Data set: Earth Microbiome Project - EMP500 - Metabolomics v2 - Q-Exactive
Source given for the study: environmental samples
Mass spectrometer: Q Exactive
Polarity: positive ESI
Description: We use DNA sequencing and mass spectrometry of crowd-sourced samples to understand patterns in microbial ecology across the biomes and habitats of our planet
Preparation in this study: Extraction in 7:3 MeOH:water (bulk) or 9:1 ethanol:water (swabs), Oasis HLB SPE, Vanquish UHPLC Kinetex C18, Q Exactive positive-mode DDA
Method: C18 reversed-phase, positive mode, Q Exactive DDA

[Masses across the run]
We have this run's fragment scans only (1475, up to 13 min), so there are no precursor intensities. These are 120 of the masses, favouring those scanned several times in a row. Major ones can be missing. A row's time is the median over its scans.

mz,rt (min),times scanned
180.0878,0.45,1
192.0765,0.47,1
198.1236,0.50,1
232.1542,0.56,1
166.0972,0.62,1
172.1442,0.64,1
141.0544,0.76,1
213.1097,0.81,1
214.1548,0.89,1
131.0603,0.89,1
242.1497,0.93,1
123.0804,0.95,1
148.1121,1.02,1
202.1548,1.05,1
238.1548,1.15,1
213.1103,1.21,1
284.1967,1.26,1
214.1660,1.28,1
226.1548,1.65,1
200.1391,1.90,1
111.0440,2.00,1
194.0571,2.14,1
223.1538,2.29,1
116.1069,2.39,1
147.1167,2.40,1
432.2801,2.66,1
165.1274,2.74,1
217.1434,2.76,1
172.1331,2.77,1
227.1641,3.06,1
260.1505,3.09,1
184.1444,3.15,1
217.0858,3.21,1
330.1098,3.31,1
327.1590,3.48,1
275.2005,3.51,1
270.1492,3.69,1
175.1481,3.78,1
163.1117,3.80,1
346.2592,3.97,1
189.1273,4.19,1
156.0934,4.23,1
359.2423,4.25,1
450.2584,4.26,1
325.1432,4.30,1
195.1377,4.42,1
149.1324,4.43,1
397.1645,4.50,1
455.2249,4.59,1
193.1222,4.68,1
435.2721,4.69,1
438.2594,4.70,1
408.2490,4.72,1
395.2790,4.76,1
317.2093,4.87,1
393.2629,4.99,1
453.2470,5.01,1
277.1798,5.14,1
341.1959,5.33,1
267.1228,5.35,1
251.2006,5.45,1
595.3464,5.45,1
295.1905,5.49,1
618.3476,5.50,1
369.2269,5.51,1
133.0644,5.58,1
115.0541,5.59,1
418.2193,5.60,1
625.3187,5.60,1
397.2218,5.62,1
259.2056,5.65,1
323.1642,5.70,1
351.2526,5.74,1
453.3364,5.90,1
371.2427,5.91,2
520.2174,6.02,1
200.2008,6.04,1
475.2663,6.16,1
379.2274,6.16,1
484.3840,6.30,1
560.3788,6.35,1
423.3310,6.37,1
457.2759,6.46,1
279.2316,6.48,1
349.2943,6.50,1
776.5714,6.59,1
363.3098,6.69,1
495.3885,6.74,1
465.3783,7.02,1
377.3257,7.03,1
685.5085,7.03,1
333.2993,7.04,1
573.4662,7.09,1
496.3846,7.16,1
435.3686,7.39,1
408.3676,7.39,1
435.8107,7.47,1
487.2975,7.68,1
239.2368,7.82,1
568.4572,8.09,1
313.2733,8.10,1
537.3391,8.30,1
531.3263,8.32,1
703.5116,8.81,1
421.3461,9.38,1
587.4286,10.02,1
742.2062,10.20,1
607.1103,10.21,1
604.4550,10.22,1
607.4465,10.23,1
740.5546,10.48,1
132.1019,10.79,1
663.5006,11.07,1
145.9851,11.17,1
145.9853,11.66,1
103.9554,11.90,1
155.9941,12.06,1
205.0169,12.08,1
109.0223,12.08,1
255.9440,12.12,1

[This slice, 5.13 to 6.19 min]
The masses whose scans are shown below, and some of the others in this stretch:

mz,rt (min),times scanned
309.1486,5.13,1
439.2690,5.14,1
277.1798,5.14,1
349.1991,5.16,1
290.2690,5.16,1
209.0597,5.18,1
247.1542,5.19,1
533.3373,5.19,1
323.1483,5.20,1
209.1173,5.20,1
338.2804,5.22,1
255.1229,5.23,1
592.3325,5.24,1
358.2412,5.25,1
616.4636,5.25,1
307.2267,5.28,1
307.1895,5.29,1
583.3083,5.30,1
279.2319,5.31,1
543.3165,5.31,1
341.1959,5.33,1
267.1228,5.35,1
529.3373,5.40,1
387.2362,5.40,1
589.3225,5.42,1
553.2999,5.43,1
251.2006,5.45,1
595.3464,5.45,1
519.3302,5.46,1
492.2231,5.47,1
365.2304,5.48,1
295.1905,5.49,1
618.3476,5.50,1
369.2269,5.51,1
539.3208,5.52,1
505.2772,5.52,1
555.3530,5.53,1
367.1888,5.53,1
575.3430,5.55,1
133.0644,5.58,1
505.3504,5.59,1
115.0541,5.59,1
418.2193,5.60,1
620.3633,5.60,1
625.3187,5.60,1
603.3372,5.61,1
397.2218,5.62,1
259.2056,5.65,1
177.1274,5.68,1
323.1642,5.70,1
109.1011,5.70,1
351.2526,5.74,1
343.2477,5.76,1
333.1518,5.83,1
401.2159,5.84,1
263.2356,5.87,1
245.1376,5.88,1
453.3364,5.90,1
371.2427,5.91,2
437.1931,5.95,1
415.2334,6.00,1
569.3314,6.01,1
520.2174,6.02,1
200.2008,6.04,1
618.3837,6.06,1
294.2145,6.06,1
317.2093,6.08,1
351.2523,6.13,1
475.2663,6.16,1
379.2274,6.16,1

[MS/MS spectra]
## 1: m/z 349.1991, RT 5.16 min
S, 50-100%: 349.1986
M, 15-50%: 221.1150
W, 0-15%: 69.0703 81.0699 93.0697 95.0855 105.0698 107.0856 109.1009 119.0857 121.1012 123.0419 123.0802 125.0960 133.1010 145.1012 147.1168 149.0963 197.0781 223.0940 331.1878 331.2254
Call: Tentative composition C18H30NaO5+. This scan alone may not settle the call. Confidence 0.74.
Peak formulas, by exact mass:
- 69.0703 = C5H9+
- 81.0699 = C6H9+
- 93.0697 = C7H9+
- 95.0855 = C7H11+
- 105.0698 = C8H9+
- 107.0856 = C8H11+
- 109.1009 = C8H13+
- 119.0857 = C9H11+
- 121.1012 = C9H13+
- 123.0419 = C5H8NaO2+
- 123.0802 = C8H11O+
- 125.0960 = C8H13O+
- 133.1010 = C10H13+
- 145.1012 = C11H13+
- 147.1168 = C11H15+
- 149.0963 = C10H13O+
- 197.0781 = C8H14NaO4+ loss of C10H16O
- 221.1150 = C11H18NaO3+ loss of C7H12O2
- 223.0940 = C10H16NaO4+ loss of C8H14O
- 331.1878 = C18H28NaO4+ loss of H2O
- 349.1986 = precursor

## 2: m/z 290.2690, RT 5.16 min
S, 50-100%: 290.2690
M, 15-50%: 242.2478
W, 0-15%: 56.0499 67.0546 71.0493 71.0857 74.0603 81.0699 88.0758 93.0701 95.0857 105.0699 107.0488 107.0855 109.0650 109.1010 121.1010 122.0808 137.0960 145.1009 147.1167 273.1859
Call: Tentative composition C16H36NO3+. Confidence 0.68.
Peak formulas, by exact mass:
- 56.0499 = C3H6N+
- 67.0546 = C5H7+
- 71.0493 = C4H7O+
- 71.0857 = C5H11+
- 74.0603 = C3H8NO+
- 81.0699 = C6H9+
- 88.0758 = C4H10NO+
- 93.0701 = C7H9+
- 95.0857 = C7H11+
- 105.0699 = C8H9+
- 107.0855 = C8H11+
- 109.0650 = C7H9O+
- 109.1010 = C8H13+
- 121.1010 = C9H13+
- 122.0808 = C4H12NO3+ loss of C12H24
- 137.0960 = C9H13O+
- 147.1167 = C11H15+
- 242.2478 = C15H32NO+ loss of CH4O2
- 290.2690 = precursor
Ranked candidates for C16H32O3 [M+NH4]+:
- 16-hydroxypalmitic acid, O=C(O)CCCCCCCCCCCCCCCO, p=0.12
- hydroxyhexadecanoate, CCCCCCCCCCCCCCC(O)C(=O)O, p=0.04
- none of these, p=0.84

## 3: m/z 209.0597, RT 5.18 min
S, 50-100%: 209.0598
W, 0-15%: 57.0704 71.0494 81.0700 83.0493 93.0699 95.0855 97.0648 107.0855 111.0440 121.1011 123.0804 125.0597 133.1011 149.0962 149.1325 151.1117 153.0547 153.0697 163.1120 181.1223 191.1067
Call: Tentative composition C14H9O2+. This scan alone may not settle the call.

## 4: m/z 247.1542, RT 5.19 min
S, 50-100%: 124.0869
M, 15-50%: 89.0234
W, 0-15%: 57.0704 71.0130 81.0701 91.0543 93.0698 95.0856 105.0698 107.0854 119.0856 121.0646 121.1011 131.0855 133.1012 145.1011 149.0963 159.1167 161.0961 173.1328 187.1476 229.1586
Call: The ion is C12H23O5+. This scan alone may not settle the call.

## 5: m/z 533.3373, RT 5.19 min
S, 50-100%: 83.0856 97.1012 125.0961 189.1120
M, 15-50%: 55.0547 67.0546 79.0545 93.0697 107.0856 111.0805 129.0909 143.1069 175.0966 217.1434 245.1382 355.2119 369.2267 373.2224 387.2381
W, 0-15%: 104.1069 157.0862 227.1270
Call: Small ions: 157.0862 C8H13O3+, 143.1069 C8H15O2+, 129.0909 C7H13O2+, 125.0961 C8H13O+, 111.0805 C7H11O+, 107.0856 C8H11+, 104.1069 C5H14NO+, 97.1012 C7H13+, 93.0697 C7H9+, 83.0856 C6H11+, 79.0545 C6H7+, 67.0546 C5H7+, 55.0547 C4H7+. No formula scored well. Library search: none.

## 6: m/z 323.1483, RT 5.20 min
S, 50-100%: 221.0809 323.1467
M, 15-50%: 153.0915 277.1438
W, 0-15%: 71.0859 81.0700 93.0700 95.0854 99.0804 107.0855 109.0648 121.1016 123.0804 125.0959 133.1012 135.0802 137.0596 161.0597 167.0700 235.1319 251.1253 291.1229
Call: Mass differences fit CH2O2 to 277.1438. Tentative formulas, best first: C17H23O6+ 0.87. If right, neutral C17H22O6, [M+H]+. Assuming C17H23O6+: fragment formulas: 291.1229 C16H19O5+, 277.1438 C16H21O4+, 235.1319 C14H19O3+, 221.0809 C12H13O4+, 167.0700 C9H11O3+, 161.0597 C10H9O2+, 153.0915 C9H13O2+, 137.0596 C8H9O2+, 135.0802 C9H11O+, 133.1012 C10H13+, 125.0959 C8H13O+, 123.0804 C8H11O+, 121.1016 C9H13+, 109.0648 C7H9O+, 107.0855 C8H11+, 99.0804 C6H11O+, 95.0854 C7H11+, 93.0700 C7H9+, 81.0700 C6H9+, 71.0859 C5H11+. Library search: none.

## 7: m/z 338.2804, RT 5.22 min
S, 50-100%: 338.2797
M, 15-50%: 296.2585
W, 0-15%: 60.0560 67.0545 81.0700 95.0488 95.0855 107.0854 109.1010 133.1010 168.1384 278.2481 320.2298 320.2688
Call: Likely formula C19H35N3O2 ([M+H]+, ion C19H36N3O2+). Confidence 0.91.
Peak formulas, by exact mass:
- 67.0545 = C5H7+
- 81.0700 = C6H9+
- 95.0488 = C6H7O+
- 95.0855 = C7H11+
- 107.0854 = C8H11+
- 109.1010 = C8H13+
- 133.1010 = C10H13+
- 168.1384 = C10H18NO+ loss of C9H18N2O
- 278.2481 = C18H32NO+ loss of CH4N2O
- 296.2585 = C18H34NO2+ loss of CH2N2
- 320.2688 = C19H34N3O+ loss of H2O
- 338.2797 = precursor
Ranked candidates:
- 18-(diaminomethylideneamino)octadeca-9,12-dienoic acid, NC(N)=NCCCCCC=CCC=CCCCCCCCC(=O)O as [M+H]+, p=0.41
- CCCCCCCCCCCCC(=CC(=O)O)C1CCNC(N)=N1 as [M+H]+, p=0.13
- NC(N)=NCC(=CC(=O)O)CCCCCCCCCCCCCCO as [M+H-H2O]+, p=0.05
- none of these, p=0.41

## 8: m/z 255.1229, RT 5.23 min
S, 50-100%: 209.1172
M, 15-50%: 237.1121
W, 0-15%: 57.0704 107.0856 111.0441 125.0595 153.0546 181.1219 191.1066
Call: Likely formula C13H18O5 ([M+H]+, ion C13H19O5+). Confidence 0.95.
Peak formulas, by exact mass:
- 57.0704 = C4H9+ loss of C9H10O5
- 107.0856 = C8H11+ loss of C5H8O5
- 111.0441 = C6H7O2+ loss of C7H12O3
- 125.0595 = C7H9O2+ loss of C6H10O3
- 153.0546 = C8H9O3+ loss of C5H10O2
- 181.1219 = C11H17O2+ loss of C2H2O3
- 191.1066 = C12H15O2+ loss of CH2O2 + H2O
- 209.1172 = C12H17O3+ loss of CH2O2
- 237.1121 = C13H17O4+ loss of H2O
Ranked candidates for C13H18O5 [M+H]+:
- CC(=O)C(CC(=O)O)C1=C(O)CC(C)(C)CC1=O, p=0.26
- CC1(C)CC(=O)C(=C(O)CCCC(=O)O)C(=O)C1, p=0.22
- CC1(C)CC2(C)CC(=O)C1C(C(=O)O)C2C(=O)O, p=0.09
- none of these, p=0.43

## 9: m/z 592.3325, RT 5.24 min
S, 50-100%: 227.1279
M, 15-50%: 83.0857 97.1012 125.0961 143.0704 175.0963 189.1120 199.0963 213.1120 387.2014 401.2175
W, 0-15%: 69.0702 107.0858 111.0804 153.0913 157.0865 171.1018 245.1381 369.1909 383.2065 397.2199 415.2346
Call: Tentative composition C28H50NO12+.
Peak formulas, by exact mass:
- 69.0702 = C5H9+
- 83.0857 = C6H11+
- 97.1012 = C7H13+
- 107.0858 = C8H11+
- 111.0804 = C7H11O+
- 125.0961 = C8H13O+
- 143.0704 = C7H11O3+
- 153.0913 = C9H13O2+
- 157.0865 = C8H13O3+
- 171.1018 = C9H15O3+
- 175.0963 = C8H15O4+
- 189.1120 = C9H17O4+
- 199.0963 = C10H15O4+
- 213.1120 = C11H17O4+
- 227.1279 = C12H19O4+
- 245.1381 = C12H21O5+
- 369.1909 = C19H29O7+
- 383.2065 = C20H31O7+
- 387.2014 = C19H31O8+
- 401.2175 = C20H33O8+ loss of C8H17NO4

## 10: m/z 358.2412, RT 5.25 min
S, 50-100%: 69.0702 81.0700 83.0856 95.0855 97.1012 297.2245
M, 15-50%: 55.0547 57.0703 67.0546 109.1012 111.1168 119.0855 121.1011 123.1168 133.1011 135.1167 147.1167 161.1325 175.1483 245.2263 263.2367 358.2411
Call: Tentative formulas, best first: C19H36NO3S+ 0.84. If right, neutral C19H35NO3S, [M+H]+. Assuming C19H36NO3S+: peaks explained: 297.2245 C18H33OS+, 263.2367 C18H31O+, 245.2263 C18H29+, 175.1483 C13H19+, 161.1325 C12H17+, 147.1167 C11H15+, 135.1167 C10H15+, 133.1011 C10H13+, 123.1168 C9H15+, 121.1011 C9H13+, 119.0855 C9H11+, 111.1168 C8H15+, 109.1012 C8H13+, 97.1012 C7H13+, 95.0855 C7H11+, 83.0856 C6H11+, 81.0700 C6H9+, 69.0702 C5H9+, 67.0546 C5H7+, 57.0703 C4H9+, 55.0547 C4H7+. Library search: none.

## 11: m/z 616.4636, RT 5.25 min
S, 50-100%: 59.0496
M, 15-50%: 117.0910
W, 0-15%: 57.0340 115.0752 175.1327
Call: Likely PPG (10), CC(O)COC(C)COC(C)COC(C)COC(C)COC(C)COC(C)COC(C)COC(C)COC(C)CO (C30H62O11, [M+NH4]+). Confidence 0.81. Likely class: Organooxygen compounds.
Peak formulas, by exact mass:
- 57.0340 = C3H5O+
- 59.0496 = C3H7O+
- 115.0752 = C6H11O2+
- 117.0910 = C6H13O2+
- 175.1327 = C9H19O3+
Ranked candidates for C30H62O11 [M+NH4]+:
- PPG (10), CC(O)COC(C)COC(C)COC(C)COC(C)COC(C)COC(C)COC(C)COC(C)COC(C)CO, p=0.81
- CC(O)COC(C)COC(C)COC(C)COC(C)COCC(C)OCC(C)OCC(C)OCC(C)OCC(C)O, p=0.06
- none of these, p=0.13

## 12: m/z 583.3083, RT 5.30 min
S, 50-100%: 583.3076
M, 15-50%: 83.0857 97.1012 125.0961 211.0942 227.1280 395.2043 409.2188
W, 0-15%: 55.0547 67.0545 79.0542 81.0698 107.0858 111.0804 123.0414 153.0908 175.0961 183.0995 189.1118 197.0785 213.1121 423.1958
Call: Tentative composition C28H48NaO11+. Confidence 0.57.
Peak formulas, by exact mass:
- 55.0547 = C4H7+
- 67.0545 = C5H7+
- 79.0542 = C6H7+
- 81.0698 = C6H9+
- 83.0857 = C6H11+
- 97.1012 = C7H13+
- 107.0858 = C8H11+
- 111.0804 = C7H11O+
- 123.0414 = C5H8NaO2+
- 125.0961 = C8H13O+
- 153.0908 = C9H13O2+
- 175.0961 = C8H15O4+
- 183.0995 = C8H16NaO3+
- 189.1118 = C9H17O4+
- 197.0785 = C8H14NaO4+
- 211.0942 = C9H16NaO4+
- 213.1121 = C11H17O4+
- 227.1280 = C12H19O4+
- 395.2043 = C19H32NaO7+ loss of C9H16O4
- 409.2188 = C20H34NaO7+ loss of C8H14O4
- 583.3076 = precursor

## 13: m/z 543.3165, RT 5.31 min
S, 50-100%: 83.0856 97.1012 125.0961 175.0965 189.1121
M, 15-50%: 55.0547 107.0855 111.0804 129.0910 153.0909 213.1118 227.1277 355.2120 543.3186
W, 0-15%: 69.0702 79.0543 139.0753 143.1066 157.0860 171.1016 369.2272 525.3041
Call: Tentative composition C28H47O10+. This scan alone may not settle the call. Confidence 0.86.
Peak formulas, by exact mass:
- 55.0547 = C4H7+
- 69.0702 = C5H9+
- 79.0543 = C6H7+
- 83.0856 = C6H11+
- 97.1012 = C7H13+
- 107.0855 = C8H11+
- 111.0804 = C7H11O+
- 125.0961 = C8H13O+
- 129.0910 = C7H13O2+
- 139.0753 = C8H11O2+
- 143.1066 = C8H15O2+
- 153.0909 = C9H13O2+
- 157.0860 = C8H13O3+
- 171.1016 = C9H15O3+
- 175.0965 = C8H15O4+
- 189.1121 = C9H17O4+
- 213.1118 = C11H17O4+
- 227.1277 = C12H19O4+
- 355.2120 = C19H31O6+ loss of C9H16O4
- 369.2272 = C20H33O6+ loss of C8H14O4
- 525.3041 = C28H45O9+ loss of H2O
- 543.3186 = precursor

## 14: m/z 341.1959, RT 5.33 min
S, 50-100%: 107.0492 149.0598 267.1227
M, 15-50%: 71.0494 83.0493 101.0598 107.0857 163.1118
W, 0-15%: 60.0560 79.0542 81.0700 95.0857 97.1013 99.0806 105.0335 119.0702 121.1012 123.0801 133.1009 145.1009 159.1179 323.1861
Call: The ion is C18H29O6+. Confidence 0.98.
Peak formulas, by exact mass:
- 71.0494 = C4H7O+
- 79.0542 = C6H7+
- 81.0700 = C6H9+
- 83.0493 = C5H7O+
- 95.0857 = C7H11+
- 97.1013 = C7H13+
- 99.0806 = C6H11O+
- 101.0598 = C5H9O2+
- 105.0335 = C7H5O+
- 107.0492 = C7H7O+
- 107.0857 = C8H11+
- 119.0702 = C5H11O3+
- 121.1012 = C9H13+
- 123.0801 = C8H11O+
- 133.1009 = C10H13+
- 145.1009 = C11H13+ loss of C7H16O6
- 149.0598 = C9H9O2+ loss of C9H20O4
- 163.1118 = C11H15O+ loss of C7H14O5
- 267.1227 = C14H19O5+ loss of C4H10O
- 323.1861 = C18H27O5+ loss of H2O

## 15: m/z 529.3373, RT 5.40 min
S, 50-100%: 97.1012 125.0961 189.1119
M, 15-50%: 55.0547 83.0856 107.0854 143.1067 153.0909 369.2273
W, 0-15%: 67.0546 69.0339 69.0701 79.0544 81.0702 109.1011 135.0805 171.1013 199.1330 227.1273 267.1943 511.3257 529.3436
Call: Tentative composition C28H49O9+. This ion alone may not settle the call. Confidence 0.81.
Peak formulas, by exact mass:
- 55.0547 = C4H7+
- 67.0546 = C5H7+
- 69.0339 = C4H5O+
- 69.0701 = C5H9+
- 79.0544 = C6H7+
- 81.0702 = C6H9+
- 83.0856 = C6H11+
- 97.1012 = C7H13+
- 107.0854 = C8H11+
- 109.1011 = C8H13+
- 125.0961 = C8H13O+
- 135.0805 = C9H11O+
- 143.1067 = C8H15O2+
- 153.0909 = C9H13O2+
- 171.1013 = C9H15O3+
- 189.1119 = C9H17O4+
- 199.1330 = C11H19O3+
- 227.1273 = C12H19O4+
- 267.1943 = C16H27O3+
- 369.2273 = C20H33O6+ loss of C8H16O3
- 511.3257 = C28H47O8+ loss of H2O

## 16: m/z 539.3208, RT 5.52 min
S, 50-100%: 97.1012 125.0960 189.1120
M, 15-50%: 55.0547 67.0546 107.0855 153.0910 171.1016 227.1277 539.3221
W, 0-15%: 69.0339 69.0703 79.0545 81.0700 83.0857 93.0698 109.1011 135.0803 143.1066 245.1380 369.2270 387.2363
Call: Tentative composition C29H47O9+. This ion alone may not settle the call. Confidence 0.88.
Peak formulas, by exact mass:
- 55.0547 = C4H7+
- 67.0546 = C5H7+
- 69.0339 = C4H5O+
- 69.0703 = C5H9+
- 79.0545 = C6H7+
- 81.0700 = C6H9+
- 83.0857 = C6H11+
- 93.0698 = C7H9+
- 97.1012 = C7H13+
- 107.0855 = C8H11+
- 109.1011 = C8H13+
- 125.0960 = C8H13O+
- 135.0803 = C9H11O+
- 143.1066 = C8H15O2+
- 153.0910 = C9H13O2+
- 171.1016 = C9H15O3+
- 189.1120 = C9H17O4+
- 227.1277 = C12H19O4+
- 245.1380 = C12H21O5+
- 369.2270 = C20H33O6+ loss of C9H14O3
- 387.2363 = C20H35O7+ loss of C9H12O2
- 539.3221 = precursor

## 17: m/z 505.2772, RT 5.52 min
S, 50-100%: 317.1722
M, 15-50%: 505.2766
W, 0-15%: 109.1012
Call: Likely formula C26H42O8 ([M+Na]+, ion C26H42NaO8+). Confidence 0.94.
Peak formulas, by exact mass:
- 109.1012 = C8H13+
- 317.1722 = C17H26NaO4+ loss of C9H16O4
- 505.2766 = precursor

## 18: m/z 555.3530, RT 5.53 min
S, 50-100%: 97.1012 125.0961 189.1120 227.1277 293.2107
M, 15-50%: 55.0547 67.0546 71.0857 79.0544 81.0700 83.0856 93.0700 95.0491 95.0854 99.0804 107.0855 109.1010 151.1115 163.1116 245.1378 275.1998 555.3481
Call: Tentative composition C30H51O9+. Confidence 0.78.
Peak formulas, by exact mass:
- 55.0547 = C4H7+
- 67.0546 = C5H7+
- 71.0857 = C5H11+
- 79.0544 = C6H7+
- 81.0700 = C6H9+
- 83.0856 = C6H11+
- 93.0700 = C7H9+
- 95.0491 = C6H7O+
- 95.0854 = C7H11+
- 97.1012 = C7H13+
- 99.0804 = C6H11O+
- 107.0855 = C8H11+
- 109.1010 = C8H13+
- 125.0961 = C8H13O+
- 151.1115 = C10H15O+
- 163.1116 = C11H15O+
- 189.1120 = C9H17O4+
- 227.1277 = C12H19O4+
- 245.1378 = C12H21O5+
- 275.1998 = C18H27O2+
- 293.2107 = C18H29O3+
- 555.3481 = precursor

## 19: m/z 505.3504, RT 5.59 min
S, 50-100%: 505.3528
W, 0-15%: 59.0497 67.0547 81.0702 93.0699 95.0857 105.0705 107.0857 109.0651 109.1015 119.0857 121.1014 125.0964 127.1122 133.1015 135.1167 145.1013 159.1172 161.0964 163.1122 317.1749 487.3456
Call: The ion is C30H49O6+. This ion alone may not settle the call. Confidence 0.92.
Peak formulas, by exact mass:
- 59.0497 = C3H7O+
- 67.0547 = C5H7+
- 81.0702 = C6H9+
- 93.0699 = C7H9+
- 95.0857 = C7H11+
- 105.0705 = C8H9+
- 107.0857 = C8H11+
- 109.0651 = C7H9O+
- 109.1015 = C8H13+
- 119.0857 = C9H11+
- 121.1014 = C9H13+
- 125.0964 = C8H13O+
- 127.1122 = C8H15O+
- 133.1015 = C10H13+
- 135.1167 = C10H15+
- 145.1013 = C11H13+
- 159.1172 = C12H15+
- 161.0964 = C11H13O+
- 163.1122 = C11H15O+
- 317.1749 = C19H25O4+ loss of C11H24O2
- 505.3528 = precursor

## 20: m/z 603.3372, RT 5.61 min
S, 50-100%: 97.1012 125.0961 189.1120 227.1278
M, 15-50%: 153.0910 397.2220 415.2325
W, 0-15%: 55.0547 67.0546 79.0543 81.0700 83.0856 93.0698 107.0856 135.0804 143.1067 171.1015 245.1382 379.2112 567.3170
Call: The ion is C30H51O12+. Confidence 0.97.
Peak formulas, by exact mass:
- 55.0547 = C4H7+
- 67.0546 = C5H7+
- 79.0543 = C6H7+
- 81.0700 = C6H9+
- 83.0856 = C6H11+
- 93.0698 = C7H9+
- 97.1012 = C7H13+
- 107.0856 = C8H11+
- 125.0961 = C8H13O+
- 135.0804 = C9H11O+
- 143.1067 = C8H15O2+
- 153.0910 = C9H13O2+
- 171.1015 = C9H15O3+
- 189.1120 = C9H17O4+
- 227.1278 = C12H19O4+
- 245.1382 = C12H21O5+
- 379.2112 = C21H31O6+
- 397.2220 = C21H33O7+
- 415.2325 = C21H35O8+ loss of C9H16O4
- 567.3170 = C30H47O10+ loss of 2 H2O

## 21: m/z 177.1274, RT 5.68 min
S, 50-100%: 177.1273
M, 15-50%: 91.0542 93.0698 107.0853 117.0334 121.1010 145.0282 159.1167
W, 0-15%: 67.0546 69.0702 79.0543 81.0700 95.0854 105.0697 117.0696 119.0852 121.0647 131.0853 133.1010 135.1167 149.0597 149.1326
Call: The ion is C12H17O+. Confidence 1.00.
Peak formulas, by exact mass:
- 67.0546 = C5H7+ loss of C7H10O
- 69.0702 = C5H9+ loss of C7H8O
- 79.0543 = C6H7+ loss of C6H10O
- 81.0700 = C6H9+ loss of C6H8O
- 91.0542 = C7H7+ loss of C5H10O
- 93.0698 = C7H9+ loss of C5H8O
- 95.0854 = C7H11+ loss of C5H6O
- 105.0697 = C8H9+ loss of C4H8O
- 107.0853 = C8H11+ loss of C4H6O
- 117.0696 = C9H9+ loss of C3H8O
- 119.0852 = C9H11+ loss of C3H6O
- 121.0647 = C8H9O+ loss of C4H8
- 121.1010 = C9H13+ loss of C3H4O
- 131.0853 = C10H11+ loss of C2H6O
- 133.1010 = C10H13+ loss of C2H4O
- 135.1167 = C10H15+ loss of C2H2O
- 149.1326 = C11H17+ loss of CO
- 159.1167 = C12H15+ loss of H2O
- 177.1273 = precursor

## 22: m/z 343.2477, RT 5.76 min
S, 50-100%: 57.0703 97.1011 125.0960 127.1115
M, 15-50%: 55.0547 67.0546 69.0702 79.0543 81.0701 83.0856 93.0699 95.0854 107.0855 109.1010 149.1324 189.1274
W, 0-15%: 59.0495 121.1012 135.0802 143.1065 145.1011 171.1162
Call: The ion is C19H35O5+. Confidence 1.00.
Peak formulas, by exact mass:
- 55.0547 = C4H7+
- 57.0703 = C4H9+
- 59.0495 = C3H7O+
- 67.0546 = C5H7+
- 69.0702 = C5H9+
- 79.0543 = C6H7+
- 81.0701 = C6H9+
- 83.0856 = C6H11+
- 93.0699 = C7H9+
- 95.0854 = C7H11+
- 97.1011 = C7H13+
- 107.0855 = C8H11+
- 109.1010 = C8H13+
- 121.1012 = C9H13+
- 125.0960 = C8H13O+
- 127.1115 = C8H15O+
- 135.0802 = C9H11O+
- 143.1065 = C8H15O2+
- 145.1011 = C11H13+
- 149.1324 = C11H17+ loss of C8H18O5
- 171.1162 = C13H15+

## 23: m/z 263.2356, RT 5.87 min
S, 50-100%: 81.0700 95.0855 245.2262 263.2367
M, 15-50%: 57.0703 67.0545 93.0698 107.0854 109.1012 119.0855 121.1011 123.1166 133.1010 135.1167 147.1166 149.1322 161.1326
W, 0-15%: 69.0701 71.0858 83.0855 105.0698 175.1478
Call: The ion is C18H31O+. Confidence 1.00. Likely class: Fatty Acyls.
Peak formulas, by exact mass:
- 57.0703 = C4H9+
- 67.0545 = C5H7+ loss of C13H24O
- 69.0701 = C5H9+ loss of C13H22O
- 71.0858 = C5H11+ loss of C13H20O
- 81.0700 = C6H9+ loss of C12H22O
- 83.0855 = C6H11+ loss of C12H20O
- 93.0698 = C7H9+ loss of C11H22O
- 95.0855 = C7H11+ loss of C11H20O
- 105.0698 = C8H9+ loss of C10H22O
- 107.0854 = C8H11+ loss of C10H20O
- 109.1012 = C8H13+ loss of C10H18O
- 119.0855 = C9H11+ loss of C9H20O
- 121.1011 = C9H13+ loss of C9H18O
- 123.1166 = C9H15+ loss of C9H16O
- 133.1010 = C10H13+ loss of C8H18O
- 135.1167 = C10H15+ loss of C8H16O
- 147.1166 = C11H15+ loss of C7H16O
- 149.1322 = C11H17+ loss of C7H14O
- 161.1326 = C12H17+ loss of C6H14O
- 175.1478 = C13H19+ loss of C5H12O
- 245.2262 = C18H29+ loss of H2O
- 263.2367 = precursor

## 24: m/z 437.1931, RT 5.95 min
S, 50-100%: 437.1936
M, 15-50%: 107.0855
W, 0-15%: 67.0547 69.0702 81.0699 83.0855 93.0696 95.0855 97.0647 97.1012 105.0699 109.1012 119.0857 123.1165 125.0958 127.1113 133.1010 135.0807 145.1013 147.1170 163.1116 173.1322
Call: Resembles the [M+K]+ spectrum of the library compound (CC(=O)OC1C(O)C(C)(O)C(C=CC(=O)O)C2(C)CCCC(C)(C)C12, m/z 393.1674); the precursor differs by +C2H4O. Formula C21H34O7, [M+K]+. Treat the relationship as a lead only.
Peak formulas, by exact mass:
- 67.0547 = C5H7+
- 69.0702 = C5H9+
- 81.0699 = C6H9+
- 83.0855 = C6H11+
- 93.0696 = C7H9+
- 95.0855 = C7H11+
- 97.0647 = C6H9O+
- 97.1012 = C7H13+
- 105.0699 = C8H9+
- 107.0855 = C8H11+
- 109.1012 = C8H13+
- 119.0857 = C9H11+
- 123.1165 = C9H15+
- 125.0958 = C8H13O+
- 127.1113 = C8H15O+
- 133.1010 = C10H13+
- 135.0807 = C9H11O+
- 145.1013 = C11H13+
- 147.1170 = C11H15+
- 163.1116 = C11H15O+
- 437.1936 = precursor

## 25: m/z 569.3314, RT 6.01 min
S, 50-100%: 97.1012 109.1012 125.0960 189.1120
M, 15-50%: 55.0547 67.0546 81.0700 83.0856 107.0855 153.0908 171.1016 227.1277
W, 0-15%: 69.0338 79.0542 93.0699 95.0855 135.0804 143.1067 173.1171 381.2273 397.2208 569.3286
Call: The ion is best explained as C30H49O10+.
Peak formulas, by exact mass:
- 55.0547 = C4H7+
- 67.0546 = C5H7+
- 69.0338 = C4H5O+
- 79.0542 = C6H7+
- 81.0700 = C6H9+
- 83.0856 = C6H11+
- 93.0699 = C7H9+
- 95.0855 = C7H11+
- 97.1012 = C7H13+
- 107.0855 = C8H11+
- 109.1012 = C8H13+
- 125.0960 = C8H13O+
- 135.0804 = C9H11O+
- 143.1067 = C8H15O2+
- 153.0908 = C9H13O2+
- 171.1016 = C9H15O3+
- 173.1171 = C9H17O3+
- 189.1120 = C9H17O4+
- 227.1277 = C12H19O4+
- 381.2273 = C21H33O6+ loss of C9H16O4
- 397.2208 = C21H33O7+ loss of C9H16O3
- 569.3286 = precursor

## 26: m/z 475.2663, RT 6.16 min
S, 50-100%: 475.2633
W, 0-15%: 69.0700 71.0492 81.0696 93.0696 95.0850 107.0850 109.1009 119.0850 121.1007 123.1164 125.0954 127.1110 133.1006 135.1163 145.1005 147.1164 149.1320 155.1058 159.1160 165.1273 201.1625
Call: Small ions: 165.1273 C11H17O+, 149.1320 C11H17+, 147.1164 C11H15+, 135.1163 C10H15+, 133.1006 C10H13+, 123.1164 C9H15+, 121.1007 C9H13+, 119.0850 C9H11+, 109.1009 C8H13+, 107.0850 C8H11+, 95.0850 C7H11+, 93.0696 C7H9+, 81.0696 C6H9+, 71.0492 C4H7O+, 69.0700 C5H9+. Tentative formulas, best first: C25H40NaO7+ 0.21. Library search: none.

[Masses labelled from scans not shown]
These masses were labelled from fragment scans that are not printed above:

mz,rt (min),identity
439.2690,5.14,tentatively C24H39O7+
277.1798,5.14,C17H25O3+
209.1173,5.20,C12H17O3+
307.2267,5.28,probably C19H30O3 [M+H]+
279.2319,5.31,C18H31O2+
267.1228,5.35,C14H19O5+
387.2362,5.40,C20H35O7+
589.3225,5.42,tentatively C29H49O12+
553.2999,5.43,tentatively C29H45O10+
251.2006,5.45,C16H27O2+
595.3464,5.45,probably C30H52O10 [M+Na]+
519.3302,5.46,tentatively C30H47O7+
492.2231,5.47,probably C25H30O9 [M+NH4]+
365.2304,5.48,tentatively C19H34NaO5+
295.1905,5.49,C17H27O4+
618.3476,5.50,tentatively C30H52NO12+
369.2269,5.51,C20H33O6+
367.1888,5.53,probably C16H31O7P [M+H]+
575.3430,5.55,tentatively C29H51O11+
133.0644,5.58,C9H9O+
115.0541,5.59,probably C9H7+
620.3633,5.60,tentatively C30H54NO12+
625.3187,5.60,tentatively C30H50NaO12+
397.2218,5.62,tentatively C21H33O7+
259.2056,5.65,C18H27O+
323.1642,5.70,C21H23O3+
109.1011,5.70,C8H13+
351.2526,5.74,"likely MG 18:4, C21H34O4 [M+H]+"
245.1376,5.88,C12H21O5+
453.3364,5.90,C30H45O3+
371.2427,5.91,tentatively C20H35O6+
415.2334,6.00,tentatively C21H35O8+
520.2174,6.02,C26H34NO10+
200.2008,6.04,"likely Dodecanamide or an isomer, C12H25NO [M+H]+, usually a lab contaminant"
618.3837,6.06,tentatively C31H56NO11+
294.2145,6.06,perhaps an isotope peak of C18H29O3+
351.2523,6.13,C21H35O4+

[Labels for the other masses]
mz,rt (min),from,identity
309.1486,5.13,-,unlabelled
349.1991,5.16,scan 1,tentatively C18H30NaO5+
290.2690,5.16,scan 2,tentatively C16H36NO3+
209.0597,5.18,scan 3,tentatively C14H9O2+
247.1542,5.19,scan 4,probably C12H23O5+
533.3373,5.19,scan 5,unlabelled
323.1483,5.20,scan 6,unlabelled
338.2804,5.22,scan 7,probably C19H35N3O2 [M+H]+
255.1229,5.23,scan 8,probably C13H18O5 [M+H]+
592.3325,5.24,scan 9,tentatively C28H50NO12+
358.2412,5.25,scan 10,unlabelled
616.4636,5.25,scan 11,"likely PPG (10), C30H62O11 [M+NH4]+, usually a lab contaminant"
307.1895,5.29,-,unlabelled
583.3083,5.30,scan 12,tentatively C28H48NaO11+
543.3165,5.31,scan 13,tentatively C28H47O10+
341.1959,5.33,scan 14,C18H29O6+
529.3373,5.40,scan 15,tentatively C28H49O9+
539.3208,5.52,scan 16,tentatively C29H47O9+
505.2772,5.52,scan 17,probably C26H42O8 [M+Na]+
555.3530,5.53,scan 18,tentatively C30H51O9+
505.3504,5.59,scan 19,probably C30H49O6+
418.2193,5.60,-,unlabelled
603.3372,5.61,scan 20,C30H51O12+
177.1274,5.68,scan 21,C12H17O+
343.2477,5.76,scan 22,C19H35O5+
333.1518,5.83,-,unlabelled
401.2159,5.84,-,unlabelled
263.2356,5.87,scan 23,C18H31O+
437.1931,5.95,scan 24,probably C21H34O7 [M+K]+
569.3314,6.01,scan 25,C30H49O10+
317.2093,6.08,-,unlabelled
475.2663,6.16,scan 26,unlabelled
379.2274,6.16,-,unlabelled